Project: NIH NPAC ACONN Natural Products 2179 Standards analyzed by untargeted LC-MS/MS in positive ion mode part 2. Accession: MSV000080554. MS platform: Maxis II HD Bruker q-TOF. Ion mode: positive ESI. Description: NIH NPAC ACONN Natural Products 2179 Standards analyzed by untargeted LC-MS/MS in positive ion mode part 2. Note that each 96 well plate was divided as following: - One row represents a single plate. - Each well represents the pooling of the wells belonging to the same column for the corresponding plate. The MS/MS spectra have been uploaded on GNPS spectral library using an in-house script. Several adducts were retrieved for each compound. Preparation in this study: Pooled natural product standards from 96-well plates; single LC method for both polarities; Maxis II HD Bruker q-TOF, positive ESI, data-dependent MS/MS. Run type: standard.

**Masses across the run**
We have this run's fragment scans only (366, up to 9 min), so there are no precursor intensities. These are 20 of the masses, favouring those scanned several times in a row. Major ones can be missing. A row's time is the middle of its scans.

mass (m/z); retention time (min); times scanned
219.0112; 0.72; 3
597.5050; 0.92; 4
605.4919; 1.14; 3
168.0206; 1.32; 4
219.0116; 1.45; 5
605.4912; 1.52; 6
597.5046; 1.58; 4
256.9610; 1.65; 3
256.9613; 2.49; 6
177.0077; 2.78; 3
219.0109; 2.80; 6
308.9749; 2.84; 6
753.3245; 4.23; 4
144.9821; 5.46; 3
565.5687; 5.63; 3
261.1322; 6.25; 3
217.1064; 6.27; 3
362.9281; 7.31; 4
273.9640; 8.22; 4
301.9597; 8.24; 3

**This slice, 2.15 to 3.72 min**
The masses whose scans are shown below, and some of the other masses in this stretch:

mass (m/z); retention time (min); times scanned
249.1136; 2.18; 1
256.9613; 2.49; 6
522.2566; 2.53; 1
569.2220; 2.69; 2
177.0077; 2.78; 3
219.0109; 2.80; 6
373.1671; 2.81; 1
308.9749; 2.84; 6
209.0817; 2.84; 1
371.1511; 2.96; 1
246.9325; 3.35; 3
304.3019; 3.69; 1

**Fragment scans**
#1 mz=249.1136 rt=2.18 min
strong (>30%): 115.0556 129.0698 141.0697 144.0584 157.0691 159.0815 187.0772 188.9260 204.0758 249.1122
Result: The ion is C14H17O4+. Confidence 1.00.

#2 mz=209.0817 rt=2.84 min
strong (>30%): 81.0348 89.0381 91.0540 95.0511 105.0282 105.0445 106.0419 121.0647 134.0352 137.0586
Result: The ion is C11H13O4+. Confidence 0.97.

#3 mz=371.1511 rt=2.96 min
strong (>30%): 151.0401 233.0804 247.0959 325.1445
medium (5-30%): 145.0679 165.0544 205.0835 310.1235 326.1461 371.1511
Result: The ion is C21H23O6+. Confidence 0.99.

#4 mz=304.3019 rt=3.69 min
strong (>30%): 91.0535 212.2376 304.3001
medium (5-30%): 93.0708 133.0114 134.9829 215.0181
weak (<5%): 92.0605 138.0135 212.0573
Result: The ion is C21H38N+. Confidence 0.92. Likely class: Benzene and substituted derivatives.

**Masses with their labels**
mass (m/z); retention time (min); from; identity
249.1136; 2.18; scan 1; C14H17O4+
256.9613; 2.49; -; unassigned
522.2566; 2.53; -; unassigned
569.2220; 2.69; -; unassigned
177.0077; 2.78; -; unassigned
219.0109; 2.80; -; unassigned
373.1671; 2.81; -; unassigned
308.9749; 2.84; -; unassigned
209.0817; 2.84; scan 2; C11H13O4+
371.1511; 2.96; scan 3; C21H23O6+
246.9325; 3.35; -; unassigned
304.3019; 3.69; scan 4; C21H38N+